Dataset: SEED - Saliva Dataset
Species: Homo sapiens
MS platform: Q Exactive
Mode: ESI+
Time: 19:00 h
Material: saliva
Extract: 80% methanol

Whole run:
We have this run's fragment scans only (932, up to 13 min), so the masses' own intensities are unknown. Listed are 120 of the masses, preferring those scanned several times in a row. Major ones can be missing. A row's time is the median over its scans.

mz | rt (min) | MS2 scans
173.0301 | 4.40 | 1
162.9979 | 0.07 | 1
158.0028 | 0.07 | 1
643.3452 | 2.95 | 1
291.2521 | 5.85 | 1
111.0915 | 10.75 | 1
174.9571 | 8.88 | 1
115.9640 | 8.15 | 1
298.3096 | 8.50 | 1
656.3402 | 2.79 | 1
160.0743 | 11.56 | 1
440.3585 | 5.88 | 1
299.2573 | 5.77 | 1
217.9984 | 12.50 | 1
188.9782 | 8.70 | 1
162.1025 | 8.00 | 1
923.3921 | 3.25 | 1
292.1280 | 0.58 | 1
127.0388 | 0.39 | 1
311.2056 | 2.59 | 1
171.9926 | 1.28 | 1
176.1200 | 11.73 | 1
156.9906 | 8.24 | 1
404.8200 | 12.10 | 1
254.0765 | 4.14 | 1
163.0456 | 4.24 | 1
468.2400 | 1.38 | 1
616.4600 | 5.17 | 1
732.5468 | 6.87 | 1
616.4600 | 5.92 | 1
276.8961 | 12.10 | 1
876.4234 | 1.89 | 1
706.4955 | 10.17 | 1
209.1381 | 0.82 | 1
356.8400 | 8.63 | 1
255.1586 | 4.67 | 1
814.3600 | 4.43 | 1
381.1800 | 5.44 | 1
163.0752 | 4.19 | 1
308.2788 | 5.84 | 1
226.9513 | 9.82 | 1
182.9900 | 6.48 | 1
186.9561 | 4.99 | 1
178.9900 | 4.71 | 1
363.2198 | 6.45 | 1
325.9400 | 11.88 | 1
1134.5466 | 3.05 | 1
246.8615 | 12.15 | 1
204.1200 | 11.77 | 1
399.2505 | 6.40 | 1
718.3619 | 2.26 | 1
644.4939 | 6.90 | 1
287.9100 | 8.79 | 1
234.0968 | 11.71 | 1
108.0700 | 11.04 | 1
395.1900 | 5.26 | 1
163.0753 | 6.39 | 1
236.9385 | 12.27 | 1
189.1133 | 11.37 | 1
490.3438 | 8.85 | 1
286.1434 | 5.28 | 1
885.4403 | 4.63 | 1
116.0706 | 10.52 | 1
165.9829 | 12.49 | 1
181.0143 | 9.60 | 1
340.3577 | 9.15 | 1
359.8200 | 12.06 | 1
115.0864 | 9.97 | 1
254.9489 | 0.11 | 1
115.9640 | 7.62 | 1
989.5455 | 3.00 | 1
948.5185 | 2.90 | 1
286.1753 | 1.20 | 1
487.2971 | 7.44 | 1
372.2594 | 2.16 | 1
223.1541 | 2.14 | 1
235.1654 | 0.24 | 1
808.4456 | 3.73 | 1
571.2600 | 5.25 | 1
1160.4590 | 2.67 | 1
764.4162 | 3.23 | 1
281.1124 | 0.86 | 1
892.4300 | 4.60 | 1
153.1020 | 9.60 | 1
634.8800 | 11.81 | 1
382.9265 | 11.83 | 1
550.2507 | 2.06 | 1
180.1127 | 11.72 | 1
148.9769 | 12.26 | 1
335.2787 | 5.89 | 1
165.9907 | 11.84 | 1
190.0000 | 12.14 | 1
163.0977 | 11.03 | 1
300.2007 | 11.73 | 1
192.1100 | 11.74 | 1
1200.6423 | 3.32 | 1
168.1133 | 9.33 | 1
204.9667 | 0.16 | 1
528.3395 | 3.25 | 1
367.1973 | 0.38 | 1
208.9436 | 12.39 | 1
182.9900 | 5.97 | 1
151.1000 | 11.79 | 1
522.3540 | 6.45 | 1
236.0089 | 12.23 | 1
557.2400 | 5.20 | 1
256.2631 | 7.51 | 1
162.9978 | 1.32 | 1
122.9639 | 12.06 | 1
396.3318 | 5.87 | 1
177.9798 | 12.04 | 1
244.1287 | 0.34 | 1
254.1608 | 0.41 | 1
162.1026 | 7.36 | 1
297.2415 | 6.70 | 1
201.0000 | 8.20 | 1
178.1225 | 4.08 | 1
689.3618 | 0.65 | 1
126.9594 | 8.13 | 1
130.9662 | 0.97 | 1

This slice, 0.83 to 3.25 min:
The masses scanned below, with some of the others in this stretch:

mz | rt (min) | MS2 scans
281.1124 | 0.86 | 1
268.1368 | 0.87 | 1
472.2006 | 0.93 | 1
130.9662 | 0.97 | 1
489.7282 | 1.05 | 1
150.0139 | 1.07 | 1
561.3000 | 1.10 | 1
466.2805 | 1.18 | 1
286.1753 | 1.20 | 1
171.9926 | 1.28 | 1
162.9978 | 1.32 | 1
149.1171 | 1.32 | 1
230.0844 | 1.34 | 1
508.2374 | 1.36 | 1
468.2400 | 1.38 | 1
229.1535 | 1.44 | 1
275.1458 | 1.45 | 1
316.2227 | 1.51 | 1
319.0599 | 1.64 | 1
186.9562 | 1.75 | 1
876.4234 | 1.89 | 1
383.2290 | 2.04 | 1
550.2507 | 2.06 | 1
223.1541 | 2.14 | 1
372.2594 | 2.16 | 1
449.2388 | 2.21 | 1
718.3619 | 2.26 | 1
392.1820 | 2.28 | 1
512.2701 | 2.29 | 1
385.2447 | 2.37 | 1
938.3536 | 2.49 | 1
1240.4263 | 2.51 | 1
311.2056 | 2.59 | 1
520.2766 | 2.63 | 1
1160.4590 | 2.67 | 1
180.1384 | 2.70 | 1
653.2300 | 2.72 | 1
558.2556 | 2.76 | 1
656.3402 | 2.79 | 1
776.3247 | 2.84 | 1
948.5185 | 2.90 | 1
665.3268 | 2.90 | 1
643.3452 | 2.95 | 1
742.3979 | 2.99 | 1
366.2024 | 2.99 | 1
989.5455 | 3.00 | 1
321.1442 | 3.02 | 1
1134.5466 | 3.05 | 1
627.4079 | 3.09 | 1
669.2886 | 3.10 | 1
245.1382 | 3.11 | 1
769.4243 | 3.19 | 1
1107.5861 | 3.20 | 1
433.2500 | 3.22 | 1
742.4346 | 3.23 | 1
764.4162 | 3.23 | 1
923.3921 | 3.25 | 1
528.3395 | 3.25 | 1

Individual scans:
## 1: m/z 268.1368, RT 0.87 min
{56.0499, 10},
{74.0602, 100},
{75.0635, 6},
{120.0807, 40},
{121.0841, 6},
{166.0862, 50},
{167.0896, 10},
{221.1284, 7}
Candidate ion formulas, none certain: C14H22NO2S+ 0.88. If right, neutral C14H21NO2S, [M+H]+. Assuming C14H22NO2S+: fragment formulas: 166.0862 C9H12NO2+, 120.0807 C8H10N+, 74.0602 C3H8NO+, 56.0499 C3H6N+.

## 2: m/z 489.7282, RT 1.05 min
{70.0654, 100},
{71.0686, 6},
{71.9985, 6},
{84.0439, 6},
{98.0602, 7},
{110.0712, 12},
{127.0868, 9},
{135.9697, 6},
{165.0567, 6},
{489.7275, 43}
Low-mass fragments fit 127.0868 C6H11N2O+, 110.0712 C5H8N3+, 98.0602 C5H8NO+, 84.0439 C4H6NO+, 70.0654 C4H8N+. Commonly read as 70.0654 (proline immonium), though other structures fit.

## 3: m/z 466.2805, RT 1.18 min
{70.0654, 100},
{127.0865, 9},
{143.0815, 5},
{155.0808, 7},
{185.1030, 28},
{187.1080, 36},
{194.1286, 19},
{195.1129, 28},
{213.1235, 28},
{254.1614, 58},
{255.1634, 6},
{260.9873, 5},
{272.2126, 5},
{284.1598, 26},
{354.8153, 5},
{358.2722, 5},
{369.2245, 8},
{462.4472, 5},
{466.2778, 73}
Low-mass fragments fit 127.0865 C6H11N2O+, 70.0654 C4H8N+. Commonly read as 70.0654 (proline immonium), though other structures fit.

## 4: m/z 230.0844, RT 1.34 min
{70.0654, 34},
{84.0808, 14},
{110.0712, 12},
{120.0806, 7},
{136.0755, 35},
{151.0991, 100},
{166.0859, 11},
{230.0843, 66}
Tentatively 4-methoxy-3,5-dimethyl-2-(methylsulfonylmethyl)pyridine, COc1c(C)cnc(CS(C)(=O)=O)c1C (C10H15NO3S, [M+H]+).
Peak formulas, by exact mass:
230.0843 precursor
166.0859 C9H12NO2+ loss of CH4OS
151.0991 C9H13NO+•
136.0755 C8H10NO+ loss of C2H6O2S
120.0806 C8H10N+
84.0808 C5H10N+
70.0654 C4H8N+
Structure candidates for C10H15NO3S [M+H]+, most likely first:
4-methoxy-3,5-dimethyl-2-(methylsulfonylmethyl)pyridine, COc1c(C)cnc(CS(C)(=O)=O)c1C: 64%
other: 36%

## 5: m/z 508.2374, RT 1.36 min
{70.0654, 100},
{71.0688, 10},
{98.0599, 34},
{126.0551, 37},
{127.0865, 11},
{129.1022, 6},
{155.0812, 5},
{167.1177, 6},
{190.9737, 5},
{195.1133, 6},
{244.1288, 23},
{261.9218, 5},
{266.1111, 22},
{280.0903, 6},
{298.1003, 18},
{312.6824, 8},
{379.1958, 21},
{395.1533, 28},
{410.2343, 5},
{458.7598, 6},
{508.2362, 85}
Ion formula probably C21H35N5NaO8+. Another ion of the same compound would help confirm this.
Peak formulas, by exact mass:
508.2362 precursor
395.1533 C15H24N4NaO7+
379.1958 C16H28N4NaO5+
280.0903 C10H15N3NaO5+
266.1111 C10H17N3NaO4+
244.1288 C10H18N3O4+
195.1133 C10H15N2O2+
167.1177 C9H15N2O+
155.0812 C7H11N2O2+
129.1022 C6H13N2O+
127.0865 C6H11N2O+
126.0551 C6H8NO2+
98.0599 C5H8NO+
70.0654 C4H8N+

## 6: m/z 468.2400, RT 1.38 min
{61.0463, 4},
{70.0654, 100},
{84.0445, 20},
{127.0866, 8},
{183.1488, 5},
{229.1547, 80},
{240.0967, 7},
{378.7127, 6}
Low-mass fragments fit 127.0866 C6H11N2O+, 84.0445 C4H6NO+, 70.0654 C4H8N+. Commonly read as 84.0445 (glutamate or glutamine fragment), 70.0654 (proline immonium), though other structures fit.

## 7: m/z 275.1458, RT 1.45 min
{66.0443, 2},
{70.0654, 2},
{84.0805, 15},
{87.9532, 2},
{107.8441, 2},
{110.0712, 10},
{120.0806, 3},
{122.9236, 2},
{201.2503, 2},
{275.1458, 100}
Low-mass fragments fit 120.0806 C8H10N+, 110.0712 C5H8N3+, 84.0805 C5H10N+, 70.0654 C4H8N+. Commonly read as 120.0806 (phenylalanine immonium), 110.0712 (histidine immonium), 84.0805 (lysine or pipecolate immonium), though other structures fit. Candidate ion formulas, none certain: C9H19N6O4+ 0.36.

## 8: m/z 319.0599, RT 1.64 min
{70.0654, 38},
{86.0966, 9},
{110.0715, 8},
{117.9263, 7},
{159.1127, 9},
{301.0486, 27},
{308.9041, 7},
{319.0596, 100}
Precursor loses H2O to 301.0486. Low-mass fragments fit 86.0966 C5H12N+, 70.0654 C4H8N+. Commonly read as 86.0966 (leucine or isoleucine immonium), 70.0654 (proline immonium), though other structures fit.

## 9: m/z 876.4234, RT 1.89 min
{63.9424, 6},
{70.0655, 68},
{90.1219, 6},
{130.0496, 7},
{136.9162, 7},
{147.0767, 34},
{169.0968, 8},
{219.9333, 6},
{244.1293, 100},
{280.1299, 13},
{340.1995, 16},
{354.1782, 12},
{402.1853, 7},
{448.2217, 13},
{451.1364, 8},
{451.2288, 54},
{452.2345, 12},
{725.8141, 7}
Low-mass fragments fit 147.0767 C5H11N2O3+, 130.0496 C5H8NO3+, 70.0655 C4H8N+. Commonly read as 70.0655 (proline immonium), though other structures fit.

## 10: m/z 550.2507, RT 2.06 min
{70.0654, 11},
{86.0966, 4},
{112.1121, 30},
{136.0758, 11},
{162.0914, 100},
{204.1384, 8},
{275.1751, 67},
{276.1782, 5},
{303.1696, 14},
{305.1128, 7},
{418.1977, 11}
Low-mass fragments fit 136.0758 C8H10NO+, 112.1121 C7H14N+, 70.0654 C4H8N+.

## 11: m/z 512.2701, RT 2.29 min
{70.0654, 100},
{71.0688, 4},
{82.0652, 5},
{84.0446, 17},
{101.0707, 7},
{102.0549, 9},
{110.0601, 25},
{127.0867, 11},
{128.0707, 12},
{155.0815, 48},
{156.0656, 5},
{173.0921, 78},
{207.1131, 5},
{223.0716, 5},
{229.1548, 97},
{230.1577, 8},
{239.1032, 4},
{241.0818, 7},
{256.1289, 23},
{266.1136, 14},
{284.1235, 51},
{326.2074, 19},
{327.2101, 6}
Low-mass fragments fit 173.0921 C7H13N2O3+, 155.0815 C7H11N2O2+, 128.0707 C6H10NO2+, 127.0867 C6H11N2O+, 110.0601 C6H8NO+, 102.0549 C4H8NO2+, 101.0707 C4H9N2O+, 84.0446 C4H6NO+, 82.0652 C5H8N+, 70.0654 C4H8N+. Commonly read as 84.0446 (glutamate or glutamine fragment), 70.0654 (proline immonium), though other structures fit.

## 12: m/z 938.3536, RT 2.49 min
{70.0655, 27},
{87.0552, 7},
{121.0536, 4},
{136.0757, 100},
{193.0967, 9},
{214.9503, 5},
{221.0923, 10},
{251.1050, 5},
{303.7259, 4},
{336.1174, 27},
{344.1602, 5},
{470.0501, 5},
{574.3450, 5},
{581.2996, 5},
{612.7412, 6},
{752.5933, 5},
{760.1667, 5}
Low-mass fragments fit 136.0757 C8H10NO+, 87.0552 C3H7N2O+, 70.0655 C4H8N+. Commonly read as 136.0757 (tyrosine immonium), 70.0655 (proline immonium), though other structures fit.

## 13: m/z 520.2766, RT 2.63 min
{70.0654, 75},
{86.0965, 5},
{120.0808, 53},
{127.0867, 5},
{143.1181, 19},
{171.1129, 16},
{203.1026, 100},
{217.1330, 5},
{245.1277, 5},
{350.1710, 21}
Likely formula C25H37N5O7 ([M+H]+, ion C25H38N5O7+).
Peak formulas, by exact mass:
350.1710 C17H24N3O5+
245.1277 C14H17N2O2+
217.1330 C13H17N2O+
203.1026 C8H15N2O4+
171.1129 C8H15N2O2+
143.1181 C7H15N2O+
127.0867 C6H11N2O+
120.0808 C8H10N+
86.0965 C5H12N+
70.0654 C4H8N+
Structure candidates for C25H37N5O7 [M+H]+, most likely first:
CC(N)C(=O)NC(C(=O)NC(Cc1ccccc1)C(=O)N1CCCC1C(=O)NC(CO)C(=O)O)C(C)C (in silico): 14%
other: 86%

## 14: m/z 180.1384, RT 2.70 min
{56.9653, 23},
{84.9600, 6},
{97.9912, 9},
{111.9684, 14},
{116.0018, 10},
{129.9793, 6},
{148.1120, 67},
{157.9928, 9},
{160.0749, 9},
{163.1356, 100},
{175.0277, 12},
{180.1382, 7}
Ion formula probably C11H18NO+.
Peak formulas, by exact mass:
180.1382 precursor
163.1356 C11H17N+•
148.1120 C10H14N+ loss of CH4O

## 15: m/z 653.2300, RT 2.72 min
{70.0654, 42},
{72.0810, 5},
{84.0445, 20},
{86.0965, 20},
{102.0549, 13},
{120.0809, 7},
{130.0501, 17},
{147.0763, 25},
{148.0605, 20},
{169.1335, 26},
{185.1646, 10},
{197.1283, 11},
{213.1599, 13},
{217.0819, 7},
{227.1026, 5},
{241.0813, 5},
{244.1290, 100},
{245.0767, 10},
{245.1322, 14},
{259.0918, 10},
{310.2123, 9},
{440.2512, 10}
Low-mass fragments fit 169.1335 C9H17N2O+, 148.0605 C5H10NO4+, 147.0763 C5H11N2O3+, 130.0501 C5H8NO3+, 120.0809 C8H10N+, 102.0549 C4H8NO2+, 86.0965 C5H12N+, 84.0445 C4H6NO+, 72.0810 C4H10N+, 70.0654 C4H8N+. Commonly read as 86.0965 (leucine or isoleucine immonium), 84.0445 (glutamate or glutamine fragment), 70.0654 (proline immonium), though other structures fit. Candidate ion formulas, none certain: C28H37N4O14+ 0.14.

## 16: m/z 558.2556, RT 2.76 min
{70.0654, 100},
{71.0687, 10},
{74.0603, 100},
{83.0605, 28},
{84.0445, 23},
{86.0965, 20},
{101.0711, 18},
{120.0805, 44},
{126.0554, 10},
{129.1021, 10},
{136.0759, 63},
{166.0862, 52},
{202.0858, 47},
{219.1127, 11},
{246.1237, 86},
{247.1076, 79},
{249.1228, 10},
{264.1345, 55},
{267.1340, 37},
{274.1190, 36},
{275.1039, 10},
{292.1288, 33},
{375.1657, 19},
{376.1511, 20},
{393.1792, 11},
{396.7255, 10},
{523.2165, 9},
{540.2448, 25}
Likely formula C27H35N5O8 ([M+H]+, ion C27H36N5O8+).
Peak formulas, by exact mass:
540.2448 C27H34N5O7+ loss of H2O
523.2165 C27H31N4O7+ loss of H2O + NH3
376.1511 C18H22N3O6+
375.1657 C18H23N4O5+
292.1288 C14H18N3O4+
274.1190 C14H16N3O3+
267.1340 C13H19N2O4+
264.1345 C13H18N3O3+
249.1228 C13H17N2O3+
247.1076 C13H15N2O3+
246.1237 C13H16N3O2+
219.1127 C12H15N2O2+
202.0858 C12H12NO2+
166.0862 C9H12NO2+
136.0759 C8H10NO+
129.1021 C6H13N2O+
126.0554 C6H8NO2+
120.0805 C8H10N+
101.0711 C4H9N2O+
86.0965 C5H12N+
84.0445 C4H6NO+
83.0605 C4H7N2+
74.0603 C3H8NO+
70.0654 C4H8N+
Structure candidates for C27H35N5O8 [M+H]+, most likely first:
CC(O)C(NC(=O)C(Cc1ccc(O)cc1)NC(=O)C(N)CCC(N)=O)C(=O)NC(Cc1ccccc1)C(=O)O (in silico): 21%
other: 79%

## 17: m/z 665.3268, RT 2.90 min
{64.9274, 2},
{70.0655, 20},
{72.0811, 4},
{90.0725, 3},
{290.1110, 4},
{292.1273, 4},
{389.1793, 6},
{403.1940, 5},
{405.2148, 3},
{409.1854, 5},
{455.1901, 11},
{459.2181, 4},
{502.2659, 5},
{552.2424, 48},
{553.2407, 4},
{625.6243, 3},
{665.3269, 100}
Likely formula C32H46N6O8 ([M+Na]+, ion C32H46N6NaO8+). Class: Polypeptides.
Peak formulas, by exact mass:
665.3269 precursor
552.2424 C26H35N5NaO7+
292.1273 C12H19N3NaO4+
290.1110 C12H17N3NaO4+
72.0811 C4H10N+
70.0655 C4H8N+
Structure candidates for C32H46N6O8 [M+Na]+, most likely first:
CCC(C)C(NC(=O)C1CCCN1C(=O)CNC(=O)C1CCCN1C(=O)C1CCCN1C(=O)C(N)Cc1ccc(O)cc1)C(=O)O (in silico): 9%
CC(C)CC(NC(=O)C1CCCN1C(=O)CNC(=O)C1CCCN1C(=O)C1CCCN1C(=O)C(N)Cc1ccc(O)cc1)C(=O)O (in silico): 5%
other: 86%

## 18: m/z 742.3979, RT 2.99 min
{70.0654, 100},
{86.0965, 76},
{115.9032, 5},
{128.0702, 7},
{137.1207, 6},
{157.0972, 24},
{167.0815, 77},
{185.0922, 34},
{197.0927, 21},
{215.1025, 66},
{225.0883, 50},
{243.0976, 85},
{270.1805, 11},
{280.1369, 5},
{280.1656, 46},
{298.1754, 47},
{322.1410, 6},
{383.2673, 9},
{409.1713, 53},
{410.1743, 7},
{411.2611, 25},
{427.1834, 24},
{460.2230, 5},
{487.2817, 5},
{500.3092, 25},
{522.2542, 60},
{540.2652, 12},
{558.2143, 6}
Low-mass fragments fit 167.0815 C8H11N2O2+, 157.0972 C7H13N2O2+, 86.0965 C5H12N+, 70.0654 C4H8N+. Commonly read as 86.0965 (leucine or isoleucine immonium), 70.0654 (proline immonium), though other structures fit.

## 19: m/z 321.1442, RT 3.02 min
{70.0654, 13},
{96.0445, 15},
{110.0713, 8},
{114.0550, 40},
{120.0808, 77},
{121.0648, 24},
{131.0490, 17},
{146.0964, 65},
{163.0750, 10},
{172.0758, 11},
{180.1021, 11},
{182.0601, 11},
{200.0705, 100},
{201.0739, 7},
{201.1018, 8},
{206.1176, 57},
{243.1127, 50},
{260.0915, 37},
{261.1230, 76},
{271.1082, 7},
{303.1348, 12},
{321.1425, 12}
Likely formula C16H20N2O5 ([M+H]+, ion C16H21N2O5+).
Peak formulas, by exact mass:
321.1425 precursor
303.1348 C16H19N2O4+ loss of H2O
271.1082 C15H15N2O3+
261.1230 C14H17N2O3+ loss of C2H4O2
260.0915 C14H14NO4+ loss of C2H7NO
243.1127 C14H15N2O2+ loss of C2H6O3
206.1176 C12H16NO2+
201.1018 C12H13N2O+
200.0705 C12H10NO2+
180.1021 C10H14NO2+
172.0758 C11H10NO+
163.0750 C10H11O2+
146.0964 C10H12N+
131.0490 C9H7O+
121.0648 C8H9O+
120.0808 C8H10N+
114.0550 C5H8NO2+
96.0445 C5H6NO+
70.0654 C4H8N+

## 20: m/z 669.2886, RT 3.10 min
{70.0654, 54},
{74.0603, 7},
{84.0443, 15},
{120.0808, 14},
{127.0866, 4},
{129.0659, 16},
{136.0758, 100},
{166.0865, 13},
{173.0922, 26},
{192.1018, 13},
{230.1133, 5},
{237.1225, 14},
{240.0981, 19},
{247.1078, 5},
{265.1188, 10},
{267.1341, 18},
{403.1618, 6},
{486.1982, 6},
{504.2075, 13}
Likely formula C32H40N6O10 ([M+H]+, ion C32H41N6O10+). Class: Polypeptides.
Peak formulas, by exact mass:
504.2075 C23H30N5O8+
486.1982 C23H28N5O7+
403.1618 C19H23N4O6+
247.1078 C13H15N2O3+
240.0981 C10H14N3O4+
237.1225 C12H17N2O3+
230.1133 C9H16N3O4+
192.1018 C11H14NO2+
173.0922 C7H13N2O3+
166.0865 C9H12NO2+
136.0758 C8H10NO+
129.0659 C5H9N2O2+
127.0866 C6H11N2O+
120.0808 C8H10N+
84.0443 C4H6NO+
74.0603 C3H8NO+
70.0654 C4H8N+
Structure candidates for C32H40N6O10 [M+H]+, most likely first:
CC(O)C(NC(=O)C(Cc1ccc(O)cc1)NC(=O)C(CCC(N)=O)NC(=O)C1CCC(=O)N1)C(=O)NC(Cc1ccccc1)C(=O)O (in silico): 17%
NC(=O)CCC(NC(=O)C1CCC(=O)N1)C(=O)NC(Cc1ccc(O)cc1)C(=O)NC(CCO)C(=O)NC(Cc1ccccc1)C(=O)O (in silico): 3%
other: 80%

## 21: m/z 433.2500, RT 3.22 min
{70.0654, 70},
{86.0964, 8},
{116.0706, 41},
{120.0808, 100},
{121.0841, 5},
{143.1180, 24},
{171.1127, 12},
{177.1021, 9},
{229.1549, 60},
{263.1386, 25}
Low-mass fragments fit 171.1127 C8H15N2O2+, 143.1180 C7H15N2O+, 120.0808 C8H10N+, 116.0706 C5H10NO2+, 86.0964 C5H12N+, 70.0654 C4H8N+. Commonly read as 120.0808 (phenylalanine immonium), 70.0654 (proline immonium), though other structures fit.

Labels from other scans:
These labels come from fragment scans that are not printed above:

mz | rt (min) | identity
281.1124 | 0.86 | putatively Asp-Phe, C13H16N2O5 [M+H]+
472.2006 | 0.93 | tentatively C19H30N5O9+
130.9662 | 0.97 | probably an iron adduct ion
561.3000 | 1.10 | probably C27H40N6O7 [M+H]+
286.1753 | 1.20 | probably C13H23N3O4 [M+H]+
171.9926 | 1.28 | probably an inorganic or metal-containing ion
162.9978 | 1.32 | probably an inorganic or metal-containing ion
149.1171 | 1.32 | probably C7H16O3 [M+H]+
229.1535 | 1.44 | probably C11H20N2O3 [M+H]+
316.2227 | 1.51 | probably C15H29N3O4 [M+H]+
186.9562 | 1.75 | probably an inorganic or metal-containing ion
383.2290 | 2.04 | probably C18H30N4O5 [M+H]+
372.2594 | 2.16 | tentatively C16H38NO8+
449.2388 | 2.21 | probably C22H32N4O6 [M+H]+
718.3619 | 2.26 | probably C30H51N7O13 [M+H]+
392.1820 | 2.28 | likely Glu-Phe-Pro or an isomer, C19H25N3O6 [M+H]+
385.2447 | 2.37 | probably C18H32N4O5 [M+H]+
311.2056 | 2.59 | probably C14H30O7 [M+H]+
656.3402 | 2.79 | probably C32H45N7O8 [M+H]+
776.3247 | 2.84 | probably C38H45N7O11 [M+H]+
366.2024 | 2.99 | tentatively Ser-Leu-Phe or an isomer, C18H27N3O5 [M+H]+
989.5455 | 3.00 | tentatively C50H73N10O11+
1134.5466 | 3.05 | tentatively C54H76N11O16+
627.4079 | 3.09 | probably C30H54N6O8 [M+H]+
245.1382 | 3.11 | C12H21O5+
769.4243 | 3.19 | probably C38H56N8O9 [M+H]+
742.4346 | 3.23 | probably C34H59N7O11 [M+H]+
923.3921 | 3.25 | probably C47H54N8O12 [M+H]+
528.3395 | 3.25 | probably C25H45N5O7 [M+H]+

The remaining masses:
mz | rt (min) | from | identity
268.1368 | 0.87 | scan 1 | unassigned
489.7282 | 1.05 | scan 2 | unassigned
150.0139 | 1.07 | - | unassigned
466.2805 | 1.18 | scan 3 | unassigned
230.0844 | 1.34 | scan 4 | tentatively 4-methoxy-3,5-dimethyl-2-(methylsulfonylmethyl)pyridine, C10H15NO3S [M+H]+
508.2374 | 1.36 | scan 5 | tentatively C21H35N5NaO8+
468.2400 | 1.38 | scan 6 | unassigned
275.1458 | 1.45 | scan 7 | unassigned
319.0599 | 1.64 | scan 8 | unassigned
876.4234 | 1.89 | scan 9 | unassigned
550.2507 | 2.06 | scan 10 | unassigned
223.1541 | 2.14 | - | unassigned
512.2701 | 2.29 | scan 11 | unassigned
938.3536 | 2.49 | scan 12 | unassigned
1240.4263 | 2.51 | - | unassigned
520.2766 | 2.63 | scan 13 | probably C25H37N5O7 [M+H]+
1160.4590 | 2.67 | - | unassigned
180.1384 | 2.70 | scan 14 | tentatively C11H18NO+
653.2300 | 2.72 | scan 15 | unassigned
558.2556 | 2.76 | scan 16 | probably C27H35N5O8 [M+H]+
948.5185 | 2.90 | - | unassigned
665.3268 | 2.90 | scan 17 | probably C32H46N6O8 [M+Na]+
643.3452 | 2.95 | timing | probably [M+H]+ of the molecule that gives 665.3268 (C32H46N6O8)
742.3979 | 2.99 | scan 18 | unassigned
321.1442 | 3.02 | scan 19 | probably C16H20N2O5 [M+H]+
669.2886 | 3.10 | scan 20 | probably C32H40N6O10 [M+H]+
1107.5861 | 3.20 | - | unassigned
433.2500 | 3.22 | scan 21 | unassigned
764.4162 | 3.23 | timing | probably [M+Na]+ of the molecule that gives 742.4346 (C34H59N7O11)

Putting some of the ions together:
- At 2.90 min, 2 masses probably come from one molecule, C32H46N6O8: 665.3268 [M+Na]+ and 643.3452 [M+H]+.
- At 3.23 min, 2 masses probably come from one molecule, C34H59N7O11: 742.4346 [M+H]+ and 764.4162 [M+Na]+.